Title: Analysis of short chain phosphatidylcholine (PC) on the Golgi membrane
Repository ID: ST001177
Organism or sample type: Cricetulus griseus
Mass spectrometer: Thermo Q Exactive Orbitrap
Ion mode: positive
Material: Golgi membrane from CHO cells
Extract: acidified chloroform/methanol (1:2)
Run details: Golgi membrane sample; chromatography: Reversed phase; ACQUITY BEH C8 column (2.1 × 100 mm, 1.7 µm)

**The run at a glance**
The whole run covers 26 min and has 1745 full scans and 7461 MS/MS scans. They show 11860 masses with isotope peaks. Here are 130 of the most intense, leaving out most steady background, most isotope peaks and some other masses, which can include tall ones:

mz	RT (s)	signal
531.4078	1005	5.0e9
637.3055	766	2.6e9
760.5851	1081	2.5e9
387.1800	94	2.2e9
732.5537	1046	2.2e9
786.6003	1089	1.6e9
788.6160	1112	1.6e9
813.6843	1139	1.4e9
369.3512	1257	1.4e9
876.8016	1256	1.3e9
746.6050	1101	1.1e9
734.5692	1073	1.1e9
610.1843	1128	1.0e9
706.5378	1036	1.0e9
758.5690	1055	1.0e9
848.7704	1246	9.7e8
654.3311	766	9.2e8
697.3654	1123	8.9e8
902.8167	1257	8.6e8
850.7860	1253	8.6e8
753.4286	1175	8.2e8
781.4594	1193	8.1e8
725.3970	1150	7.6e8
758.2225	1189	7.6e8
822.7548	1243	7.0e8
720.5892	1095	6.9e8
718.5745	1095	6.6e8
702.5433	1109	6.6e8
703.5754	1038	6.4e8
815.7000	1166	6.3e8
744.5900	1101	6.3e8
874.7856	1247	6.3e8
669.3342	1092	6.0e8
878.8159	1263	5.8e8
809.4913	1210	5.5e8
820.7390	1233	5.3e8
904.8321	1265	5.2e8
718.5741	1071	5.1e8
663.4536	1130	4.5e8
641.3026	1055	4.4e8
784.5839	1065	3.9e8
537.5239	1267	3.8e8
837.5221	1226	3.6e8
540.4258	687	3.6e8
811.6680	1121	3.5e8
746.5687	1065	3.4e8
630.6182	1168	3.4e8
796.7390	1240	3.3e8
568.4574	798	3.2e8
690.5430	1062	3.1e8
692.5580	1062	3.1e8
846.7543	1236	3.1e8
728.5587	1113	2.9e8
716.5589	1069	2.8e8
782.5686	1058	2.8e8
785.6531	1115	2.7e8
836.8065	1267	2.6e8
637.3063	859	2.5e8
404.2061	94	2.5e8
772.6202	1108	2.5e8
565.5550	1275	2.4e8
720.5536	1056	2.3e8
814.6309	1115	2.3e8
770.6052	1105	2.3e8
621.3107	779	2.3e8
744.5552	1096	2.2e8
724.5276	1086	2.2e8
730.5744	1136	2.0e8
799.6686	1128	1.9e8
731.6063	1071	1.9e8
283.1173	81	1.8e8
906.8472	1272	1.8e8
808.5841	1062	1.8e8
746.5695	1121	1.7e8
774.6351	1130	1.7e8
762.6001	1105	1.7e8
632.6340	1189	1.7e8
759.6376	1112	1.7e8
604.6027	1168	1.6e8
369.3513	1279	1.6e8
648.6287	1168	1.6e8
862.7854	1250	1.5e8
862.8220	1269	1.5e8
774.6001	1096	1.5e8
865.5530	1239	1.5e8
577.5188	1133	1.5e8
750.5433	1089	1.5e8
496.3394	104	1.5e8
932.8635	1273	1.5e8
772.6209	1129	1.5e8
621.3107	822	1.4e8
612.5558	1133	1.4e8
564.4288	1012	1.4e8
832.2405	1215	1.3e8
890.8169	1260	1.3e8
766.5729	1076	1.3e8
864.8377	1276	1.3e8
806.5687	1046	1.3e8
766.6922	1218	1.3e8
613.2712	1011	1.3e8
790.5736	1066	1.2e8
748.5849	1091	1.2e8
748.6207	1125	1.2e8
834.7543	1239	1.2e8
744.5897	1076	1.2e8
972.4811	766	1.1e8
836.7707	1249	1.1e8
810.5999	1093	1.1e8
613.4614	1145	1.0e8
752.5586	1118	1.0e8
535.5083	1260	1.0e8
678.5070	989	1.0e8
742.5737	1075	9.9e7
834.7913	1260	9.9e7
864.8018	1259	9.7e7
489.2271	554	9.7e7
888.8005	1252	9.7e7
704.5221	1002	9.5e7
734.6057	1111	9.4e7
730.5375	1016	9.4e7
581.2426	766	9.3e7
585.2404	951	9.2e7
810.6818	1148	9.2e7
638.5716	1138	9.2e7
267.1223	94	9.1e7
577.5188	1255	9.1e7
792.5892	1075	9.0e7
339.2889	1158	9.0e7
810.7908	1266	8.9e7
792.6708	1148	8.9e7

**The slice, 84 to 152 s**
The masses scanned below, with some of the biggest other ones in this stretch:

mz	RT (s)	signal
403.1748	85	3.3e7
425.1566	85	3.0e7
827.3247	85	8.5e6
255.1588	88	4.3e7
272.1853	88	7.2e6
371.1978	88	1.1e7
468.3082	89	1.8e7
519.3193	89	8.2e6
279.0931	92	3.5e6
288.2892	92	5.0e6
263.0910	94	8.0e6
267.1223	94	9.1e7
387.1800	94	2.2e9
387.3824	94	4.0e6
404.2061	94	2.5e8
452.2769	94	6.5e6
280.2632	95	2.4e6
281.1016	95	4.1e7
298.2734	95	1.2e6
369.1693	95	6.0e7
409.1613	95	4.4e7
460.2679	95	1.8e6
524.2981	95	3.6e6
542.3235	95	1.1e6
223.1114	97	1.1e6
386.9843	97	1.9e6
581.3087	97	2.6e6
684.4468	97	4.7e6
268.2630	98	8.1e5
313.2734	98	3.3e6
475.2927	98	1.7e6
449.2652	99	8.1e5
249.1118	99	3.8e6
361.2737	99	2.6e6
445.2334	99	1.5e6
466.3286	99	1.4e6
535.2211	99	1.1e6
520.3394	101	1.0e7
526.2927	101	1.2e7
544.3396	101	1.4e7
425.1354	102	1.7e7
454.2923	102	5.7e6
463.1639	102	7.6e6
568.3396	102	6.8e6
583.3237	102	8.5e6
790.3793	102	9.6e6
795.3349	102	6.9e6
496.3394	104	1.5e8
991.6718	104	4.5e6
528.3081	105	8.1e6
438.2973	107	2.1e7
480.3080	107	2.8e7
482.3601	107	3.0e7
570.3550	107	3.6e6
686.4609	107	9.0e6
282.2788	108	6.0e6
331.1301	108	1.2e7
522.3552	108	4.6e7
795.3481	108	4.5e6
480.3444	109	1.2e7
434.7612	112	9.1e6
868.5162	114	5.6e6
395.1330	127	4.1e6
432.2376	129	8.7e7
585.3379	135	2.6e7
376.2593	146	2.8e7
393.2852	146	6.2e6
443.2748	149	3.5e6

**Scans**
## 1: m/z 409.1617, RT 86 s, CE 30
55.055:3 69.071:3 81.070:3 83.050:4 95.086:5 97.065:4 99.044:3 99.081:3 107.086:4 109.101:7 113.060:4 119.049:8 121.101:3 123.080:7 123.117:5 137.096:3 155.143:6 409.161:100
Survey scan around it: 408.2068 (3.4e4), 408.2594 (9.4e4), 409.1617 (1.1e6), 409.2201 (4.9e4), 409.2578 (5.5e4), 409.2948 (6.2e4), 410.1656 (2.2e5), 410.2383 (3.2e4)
Tentative composition C22H26NaO6+.
Fragment ions:
  409.161 = C22H26NaO6+ precursor
  155.143 = C10H19O+
  137.096 = C9H13O+
  123.080 = C8H11O+
  121.101 = C9H13+
  119.049 = C8H7O+
  113.060 = C6H9O2+
  109.101 = C8H13+
  107.086 = C8H11+
  99.081 = C6H11O+
  99.044 = C5H7O2+
  97.065 = C6H9O+
  95.086 = C7H11+
  83.050 = C5H7O+
  81.070 = C6H9+
  69.071 = C5H9+
  55.055 = C4H7+

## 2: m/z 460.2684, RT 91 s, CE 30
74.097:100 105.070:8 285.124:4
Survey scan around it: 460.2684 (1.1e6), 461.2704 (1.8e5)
Low-mass fragments fit 105.070 C8H9+, 74.097 C4H12N+. No formula scored well. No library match.

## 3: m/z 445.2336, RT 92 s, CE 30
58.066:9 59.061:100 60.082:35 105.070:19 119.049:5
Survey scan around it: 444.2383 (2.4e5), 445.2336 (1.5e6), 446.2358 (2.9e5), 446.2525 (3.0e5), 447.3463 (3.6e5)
Composition C24H33N2O6+; not identified further. Another ion of the same compound would help confirm this.
Fragment ions:
  119.049 = C8H7O+
  105.070 = C8H9+
  60.082 = C3H10N+
  59.061 = C2H7N2+
  58.066 = C3H8N+

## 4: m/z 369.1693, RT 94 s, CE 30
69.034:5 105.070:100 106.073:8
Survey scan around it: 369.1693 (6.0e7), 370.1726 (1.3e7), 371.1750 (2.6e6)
Composition C22H25O5+; not identified further.
Fragment ions:
  105.070 = C8H9+
  69.034 = C4H5O+

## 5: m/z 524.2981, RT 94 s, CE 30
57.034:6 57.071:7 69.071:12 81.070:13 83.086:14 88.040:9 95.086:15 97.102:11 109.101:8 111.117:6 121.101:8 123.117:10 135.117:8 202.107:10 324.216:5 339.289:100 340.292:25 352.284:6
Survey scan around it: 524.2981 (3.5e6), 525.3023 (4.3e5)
Composition C24H47NO9P+; not identified further.

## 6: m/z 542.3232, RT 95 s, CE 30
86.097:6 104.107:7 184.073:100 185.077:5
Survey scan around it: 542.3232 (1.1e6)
LPC 20:5, C28H48NO7P, [M+H]+; lysophosphatidylcholine by its class-specific fragments. Double-bond position and branching are not determined.
Fragment ions:
  184.073 = C5H15NO4P+
  104.107 = C5H14NO+
  86.097 = C5H12N+

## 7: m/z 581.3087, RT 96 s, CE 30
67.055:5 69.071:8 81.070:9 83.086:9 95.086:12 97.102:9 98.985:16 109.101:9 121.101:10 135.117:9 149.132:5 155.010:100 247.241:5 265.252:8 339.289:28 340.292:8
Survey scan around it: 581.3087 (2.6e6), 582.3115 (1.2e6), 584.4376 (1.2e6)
A weak lead: LPI 18:1, C27H51O12P, [M+H-H2O]+.
Fragment ions:
  265.252 = C18H33O+
  155.010 = C3H8O5P+
  149.132 = C11H17+
  135.117 = C10H15+
  121.101 = C9H13+
  109.101 = C8H13+
  98.985 = H4O4P+
  97.102 = C7H13+
  95.086 = C7H11+
  83.086 = C6H11+
  81.070 = C6H9+
  69.071 = C5H9+
  67.055 = C5H7+

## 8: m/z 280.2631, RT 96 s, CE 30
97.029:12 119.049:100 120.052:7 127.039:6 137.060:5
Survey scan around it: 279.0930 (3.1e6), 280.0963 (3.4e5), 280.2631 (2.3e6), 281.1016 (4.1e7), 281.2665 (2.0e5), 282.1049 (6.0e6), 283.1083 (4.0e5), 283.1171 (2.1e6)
Tentative composition C18H34NO+.

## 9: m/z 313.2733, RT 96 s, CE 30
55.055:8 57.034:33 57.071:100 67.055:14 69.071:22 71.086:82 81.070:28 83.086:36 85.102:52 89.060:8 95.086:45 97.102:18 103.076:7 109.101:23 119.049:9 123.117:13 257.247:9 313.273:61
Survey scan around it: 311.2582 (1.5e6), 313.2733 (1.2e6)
Composition C19H37O3+; not identified further. Class: Glycerolipids.
Fragment ions:
  313.273 = C19H37O3+ precursor
  109.101 = C8H13+
  103.076 = C5H11O2+
  97.102 = C7H13+
  95.086 = C7H11+
  85.102 = C6H13+
  83.086 = C6H11+
  81.070 = C6H9+
  71.086 = C5H11+
  69.071 = C5H9+
  67.055 = C5H7+
  57.071 = C4H9+
  57.034 = C3H5O+
  55.055 = C4H7+

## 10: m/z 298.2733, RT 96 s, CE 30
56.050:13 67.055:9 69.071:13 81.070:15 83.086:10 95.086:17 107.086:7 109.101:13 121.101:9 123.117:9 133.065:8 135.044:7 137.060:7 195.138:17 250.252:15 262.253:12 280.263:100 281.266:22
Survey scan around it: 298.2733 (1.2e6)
A weak lead: SPB 18:2;O2, C18H35NO2, [M+H]+.
Fragment ions:
  280.263 = C18H34NO+
  262.253 = C18H32N+
  121.101 = C9H13+
  109.101 = C8H13+
  107.086 = C8H11+
  95.086 = C7H11+
  83.086 = C6H11+
  81.070 = C6H9+
  69.071 = C5H9+
  67.055 = C5H7+
  56.050 = C3H6N+

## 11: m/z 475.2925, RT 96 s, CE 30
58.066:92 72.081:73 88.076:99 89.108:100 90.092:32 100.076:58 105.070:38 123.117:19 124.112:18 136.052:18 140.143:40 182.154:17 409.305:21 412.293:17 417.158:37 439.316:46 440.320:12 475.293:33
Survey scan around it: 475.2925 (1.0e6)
Mass differences fit HCl to 439.316. Low-mass fragments fit 140.143 C9H18N+, 124.112 C8H14N+, 105.070 C8H9+, 100.076 C5H10NO+, 90.092 C4H12NO+, 89.108 C4H13N2+, 88.076 C4H10NO+, 72.081 C4H10N+. No formula scored well. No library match.

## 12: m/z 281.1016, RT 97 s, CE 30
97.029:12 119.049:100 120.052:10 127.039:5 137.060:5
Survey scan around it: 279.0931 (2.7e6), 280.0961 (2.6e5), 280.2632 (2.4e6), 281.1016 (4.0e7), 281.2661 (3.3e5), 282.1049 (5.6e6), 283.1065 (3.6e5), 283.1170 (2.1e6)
Composition C14H17O6+; not identified further.
Fragment ions:
  137.060 = C8H9O2+
  127.039 = C6H7O3+
  119.049 = C8H7O+
  97.029 = C5H5O2+

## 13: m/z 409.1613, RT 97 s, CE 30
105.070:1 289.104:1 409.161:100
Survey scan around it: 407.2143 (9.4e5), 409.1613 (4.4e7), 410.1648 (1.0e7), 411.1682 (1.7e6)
Tentative composition C22H26NaO6+.
Possible structures for C22H26O6 [M+Na]+ (probability):
  Cc1ccc(C2OC3COC(c4ccc(C)cc4)OC3C(C(O)CO)O2)cc1 0.22
  Cc1cccc(C2OC3COC(c4cccc(C)c4)OC3C(C(O)CO)O2)c1 0.11
  something else 0.67
Fragment ions:
  409.161 = C22H26NaO6+ precursor
  289.104 = C14H18NaO5+
  105.070 = C8H9+

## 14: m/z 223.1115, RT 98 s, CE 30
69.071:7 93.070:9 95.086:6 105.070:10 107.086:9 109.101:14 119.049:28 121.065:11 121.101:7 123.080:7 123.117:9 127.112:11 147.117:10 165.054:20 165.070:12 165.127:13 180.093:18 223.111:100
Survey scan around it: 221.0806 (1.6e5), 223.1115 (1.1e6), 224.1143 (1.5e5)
Tentative composition C16H15O+.

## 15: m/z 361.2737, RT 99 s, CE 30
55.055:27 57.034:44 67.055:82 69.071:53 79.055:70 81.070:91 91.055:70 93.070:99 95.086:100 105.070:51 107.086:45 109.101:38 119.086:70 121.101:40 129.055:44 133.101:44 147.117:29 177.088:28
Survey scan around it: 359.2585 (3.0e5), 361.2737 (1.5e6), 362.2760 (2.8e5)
Composition C23H37O3+; not identified further.
Fragment ions:
  147.117 = C11H15+
  133.101 = C10H13+
  129.055 = C6H9O3+
  121.101 = C9H13+
  119.086 = C9H11+
  109.101 = C8H13+
  107.086 = C8H11+
  105.070 = C8H9+
  95.086 = C7H11+
  93.070 = C7H9+
  91.055 = C7H7+
  81.070 = C6H9+
  79.055 = C6H7+
  69.071 = C5H9+
  67.055 = C5H7+
  57.034 = C3H5O+
  55.055 = C4H7+

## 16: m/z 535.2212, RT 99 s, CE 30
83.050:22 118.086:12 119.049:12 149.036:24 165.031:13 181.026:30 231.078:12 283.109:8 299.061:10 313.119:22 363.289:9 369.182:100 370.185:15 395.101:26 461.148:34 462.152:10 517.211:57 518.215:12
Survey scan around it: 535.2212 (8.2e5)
Mass differences fit H2O to 517.211. Low-mass fragments fit 118.086 C5H12NO2+, 83.050 C5H7O+. No formula scored well. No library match.

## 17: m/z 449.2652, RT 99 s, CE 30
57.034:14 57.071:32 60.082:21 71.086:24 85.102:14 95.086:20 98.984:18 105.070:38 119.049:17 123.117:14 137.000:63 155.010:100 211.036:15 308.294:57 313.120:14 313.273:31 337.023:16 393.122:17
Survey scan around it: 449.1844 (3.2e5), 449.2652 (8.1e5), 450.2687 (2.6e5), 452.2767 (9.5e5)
Low-mass fragments fit 105.070 C8H9+, 95.086 C7H11+, 85.102 C6H13+, 71.086 C5H11+. No formula scored well. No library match.

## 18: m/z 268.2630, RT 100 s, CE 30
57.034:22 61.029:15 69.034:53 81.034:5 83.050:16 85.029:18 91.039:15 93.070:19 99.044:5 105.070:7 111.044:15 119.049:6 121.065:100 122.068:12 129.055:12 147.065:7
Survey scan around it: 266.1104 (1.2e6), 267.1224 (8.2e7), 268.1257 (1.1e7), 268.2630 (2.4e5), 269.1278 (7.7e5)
Tentative composition C17H34NO+. The spectrum may be mixed.

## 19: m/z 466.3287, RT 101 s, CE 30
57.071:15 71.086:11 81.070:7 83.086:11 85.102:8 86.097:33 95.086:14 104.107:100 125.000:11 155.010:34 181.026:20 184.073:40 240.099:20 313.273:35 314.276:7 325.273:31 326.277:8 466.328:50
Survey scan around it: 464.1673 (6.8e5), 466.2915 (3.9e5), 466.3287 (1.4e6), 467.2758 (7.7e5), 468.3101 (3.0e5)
A weak lead: LPC O-15:1, C23H48NO6P, [M+H]+.
Fragment ions:
  466.328 = C23H49NO6P+ precursor
  325.273 = C20H37O3+
  240.099 = C8H19NO5P+
  184.073 = C5H15NO4P+
  181.026 = C5H10O5P+
  155.010 = C3H8O5P+
  125.000 = C2H6O4P+
  104.107 = C5H14NO+
  95.086 = C7H11+
  86.097 = C5H12N+
  85.102 = C6H13+
  83.086 = C6H11+
  81.070 = C6H9+
  71.086 = C5H11+
  57.071 = C4H9+

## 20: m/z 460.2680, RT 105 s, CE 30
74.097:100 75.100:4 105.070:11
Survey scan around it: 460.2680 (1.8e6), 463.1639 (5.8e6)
Low-mass fragments fit 105.070 C8H9+, 74.097 C4H12N+. Candidate ion formulas, none certain: C26H38NO6+ 0.26. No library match.

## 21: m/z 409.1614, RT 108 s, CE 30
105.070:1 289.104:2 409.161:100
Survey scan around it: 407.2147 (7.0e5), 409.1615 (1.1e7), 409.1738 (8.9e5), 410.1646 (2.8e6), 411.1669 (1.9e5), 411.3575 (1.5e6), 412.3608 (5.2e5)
Tentative composition C22H26NaO6+.

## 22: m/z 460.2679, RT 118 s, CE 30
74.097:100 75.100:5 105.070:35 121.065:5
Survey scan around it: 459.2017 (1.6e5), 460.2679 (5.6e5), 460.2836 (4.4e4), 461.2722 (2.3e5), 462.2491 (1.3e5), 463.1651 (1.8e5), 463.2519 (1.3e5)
Low-mass fragments fit 105.070 C8H9+, 74.097 C4H12N+. No formula scored well. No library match.

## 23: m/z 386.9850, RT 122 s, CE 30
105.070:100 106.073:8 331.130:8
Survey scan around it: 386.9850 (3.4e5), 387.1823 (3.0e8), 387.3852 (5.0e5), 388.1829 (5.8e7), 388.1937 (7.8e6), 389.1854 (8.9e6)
Low-mass fragments fit 105.070 C8H9+. Candidate ion formulas, none certain: C13H13BrClN4O3+ 0.20. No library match. The spectrum may be mixed.

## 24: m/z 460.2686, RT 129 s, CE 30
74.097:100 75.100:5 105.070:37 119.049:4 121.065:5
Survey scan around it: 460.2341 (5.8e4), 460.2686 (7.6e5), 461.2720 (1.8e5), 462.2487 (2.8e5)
Candidate ion formulas, none certain: C26H38NO6+ 0.77. If C26H38NO6+: assigned product ions: 121.065 C8H9O+, 119.049 C8H7O+, 105.070 C8H9+, 74.097 C4H12N+. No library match.

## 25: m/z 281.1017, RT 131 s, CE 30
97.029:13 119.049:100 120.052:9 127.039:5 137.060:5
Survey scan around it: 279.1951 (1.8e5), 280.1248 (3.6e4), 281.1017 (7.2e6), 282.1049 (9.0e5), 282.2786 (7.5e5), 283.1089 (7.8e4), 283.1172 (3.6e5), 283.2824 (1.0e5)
Composition C14H17O6+; not identified further.
Fragment ions:
  137.060 = C8H9O2+
  127.039 = C6H7O3+
  119.049 = C8H7O+
  97.029 = C5H5O2+

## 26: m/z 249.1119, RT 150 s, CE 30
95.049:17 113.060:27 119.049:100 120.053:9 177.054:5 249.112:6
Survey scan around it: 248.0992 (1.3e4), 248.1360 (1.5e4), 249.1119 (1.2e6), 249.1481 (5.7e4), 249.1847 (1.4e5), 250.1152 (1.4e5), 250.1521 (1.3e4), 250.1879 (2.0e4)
Composition C14H17O4+; not identified further. Class: Benzene and substituted derivatives.
Fragment ions:
  249.112 = C14H17O4+ precursor
  177.054 = C10H9O3+
  119.049 = C8H7O+
  113.060 = C6H9O2+
  95.049 = C6H7O+

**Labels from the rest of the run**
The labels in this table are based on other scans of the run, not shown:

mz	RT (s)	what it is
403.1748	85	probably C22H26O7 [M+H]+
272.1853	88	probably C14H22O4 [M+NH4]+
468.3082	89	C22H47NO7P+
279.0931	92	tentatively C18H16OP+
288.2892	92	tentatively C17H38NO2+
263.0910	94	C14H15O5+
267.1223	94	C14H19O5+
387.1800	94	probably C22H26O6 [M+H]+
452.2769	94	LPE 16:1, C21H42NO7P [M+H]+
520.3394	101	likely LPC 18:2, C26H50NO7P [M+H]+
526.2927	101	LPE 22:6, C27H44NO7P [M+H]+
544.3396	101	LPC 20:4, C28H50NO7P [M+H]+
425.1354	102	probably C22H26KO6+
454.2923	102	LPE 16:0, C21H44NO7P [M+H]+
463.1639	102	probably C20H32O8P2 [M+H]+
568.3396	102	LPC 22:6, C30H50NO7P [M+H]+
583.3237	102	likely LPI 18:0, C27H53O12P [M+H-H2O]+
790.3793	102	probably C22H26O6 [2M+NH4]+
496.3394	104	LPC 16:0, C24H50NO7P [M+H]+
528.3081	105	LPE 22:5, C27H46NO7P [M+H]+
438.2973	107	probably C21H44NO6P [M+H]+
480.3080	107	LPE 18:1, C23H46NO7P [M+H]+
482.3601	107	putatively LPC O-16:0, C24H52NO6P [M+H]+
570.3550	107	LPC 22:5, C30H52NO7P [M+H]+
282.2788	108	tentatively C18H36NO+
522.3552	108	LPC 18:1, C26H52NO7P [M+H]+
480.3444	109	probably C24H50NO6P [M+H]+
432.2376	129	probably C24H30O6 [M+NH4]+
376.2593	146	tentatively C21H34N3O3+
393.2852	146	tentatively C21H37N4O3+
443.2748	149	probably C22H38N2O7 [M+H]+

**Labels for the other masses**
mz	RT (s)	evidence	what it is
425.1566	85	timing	probably [M+Na]+ of the molecule that gives 403.1748 (C22H26O7)
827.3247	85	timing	probably [2M+Na]+ of the molecule that gives 403.1748 (C22H26O7)
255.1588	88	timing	probably [M+H]+ of the molecule that gives 272.1853 (C14H22O4)
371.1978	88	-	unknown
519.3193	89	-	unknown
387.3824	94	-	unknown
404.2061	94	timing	probably [M+NH4]+ of the molecule that gives 387.1800 (C22H26O6)
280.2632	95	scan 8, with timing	probably [M+H-H2O]+ of the molecule that gives 298.2734 (tentatively SPB 18:2;O2)
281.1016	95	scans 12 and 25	C14H17O6+
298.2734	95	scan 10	tentatively SPB 18:2;O2, C18H35NO2 [M+H]+
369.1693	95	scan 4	C22H25O5+
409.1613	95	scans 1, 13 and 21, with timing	probably [M+Na]+ of the molecule that gives 387.1800 (C22H26O6)
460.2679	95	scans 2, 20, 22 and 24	unknown
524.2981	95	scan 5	probably C24H47NO9P+
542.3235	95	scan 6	LPC 20:5, C28H48NO7P [M+H]+
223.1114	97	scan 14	tentatively C16H15O+
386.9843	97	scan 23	unknown
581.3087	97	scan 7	tentatively LPI 18:1, C27H51O12P [M+H-H2O]+
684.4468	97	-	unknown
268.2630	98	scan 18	tentatively C17H34NO+ (the spectrum may be mixed)
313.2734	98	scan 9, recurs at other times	C19H37O3+ (perhaps background, or a peak's tail)
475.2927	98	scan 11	unknown
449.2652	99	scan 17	unknown
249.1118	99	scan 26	C14H17O4+
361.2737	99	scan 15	C23H37O3+
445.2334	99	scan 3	probably C24H33N2O6+
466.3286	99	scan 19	tentatively LPC O-15:1, C23H48NO6P [M+H]+
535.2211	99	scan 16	unknown
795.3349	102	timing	probably [2M+Na]+ of the molecule that gives 790.3793 (C22H26O6)
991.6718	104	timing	probably [2M+H]+ of the molecule that gives 496.3394 (LPC 16:0)
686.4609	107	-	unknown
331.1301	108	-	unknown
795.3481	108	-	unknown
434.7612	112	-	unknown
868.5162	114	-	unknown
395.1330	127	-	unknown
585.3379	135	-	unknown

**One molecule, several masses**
- At 85 s, 3 masses probably come from one molecule, C22H26O7: 403.1748 [M+H]+, 425.1566 [M+Na]+ and 827.3247 [2M+Na]+.
- At 88 s, 2 masses probably come from one molecule, C14H22O4: 272.1853 [M+NH4]+ and 255.1588 [M+H]+.
- At 94 s, 3 masses probably come from one molecule, C22H26O6: 387.1800 [M+H]+, 409.1613 [M+Na]+ and 404.2061 [M+NH4]+.
- At 95 s, 2 masses probably come from one molecule, tentatively SPB 18:2;O2 (C18H35NO2): 298.2734 [M+H]+ and 280.2632 [M+H-H2O]+.
- At 102 s, 2 masses probably come from one molecule, C22H26O6: 790.3793 [2M+NH4]+ and 795.3349 [2M+Na]+.
- At 104 s, 2 masses probably come from one molecule, LPC 16:0 (C24H50NO7P): 496.3394 [M+H]+ and 991.6718 [2M+H]+.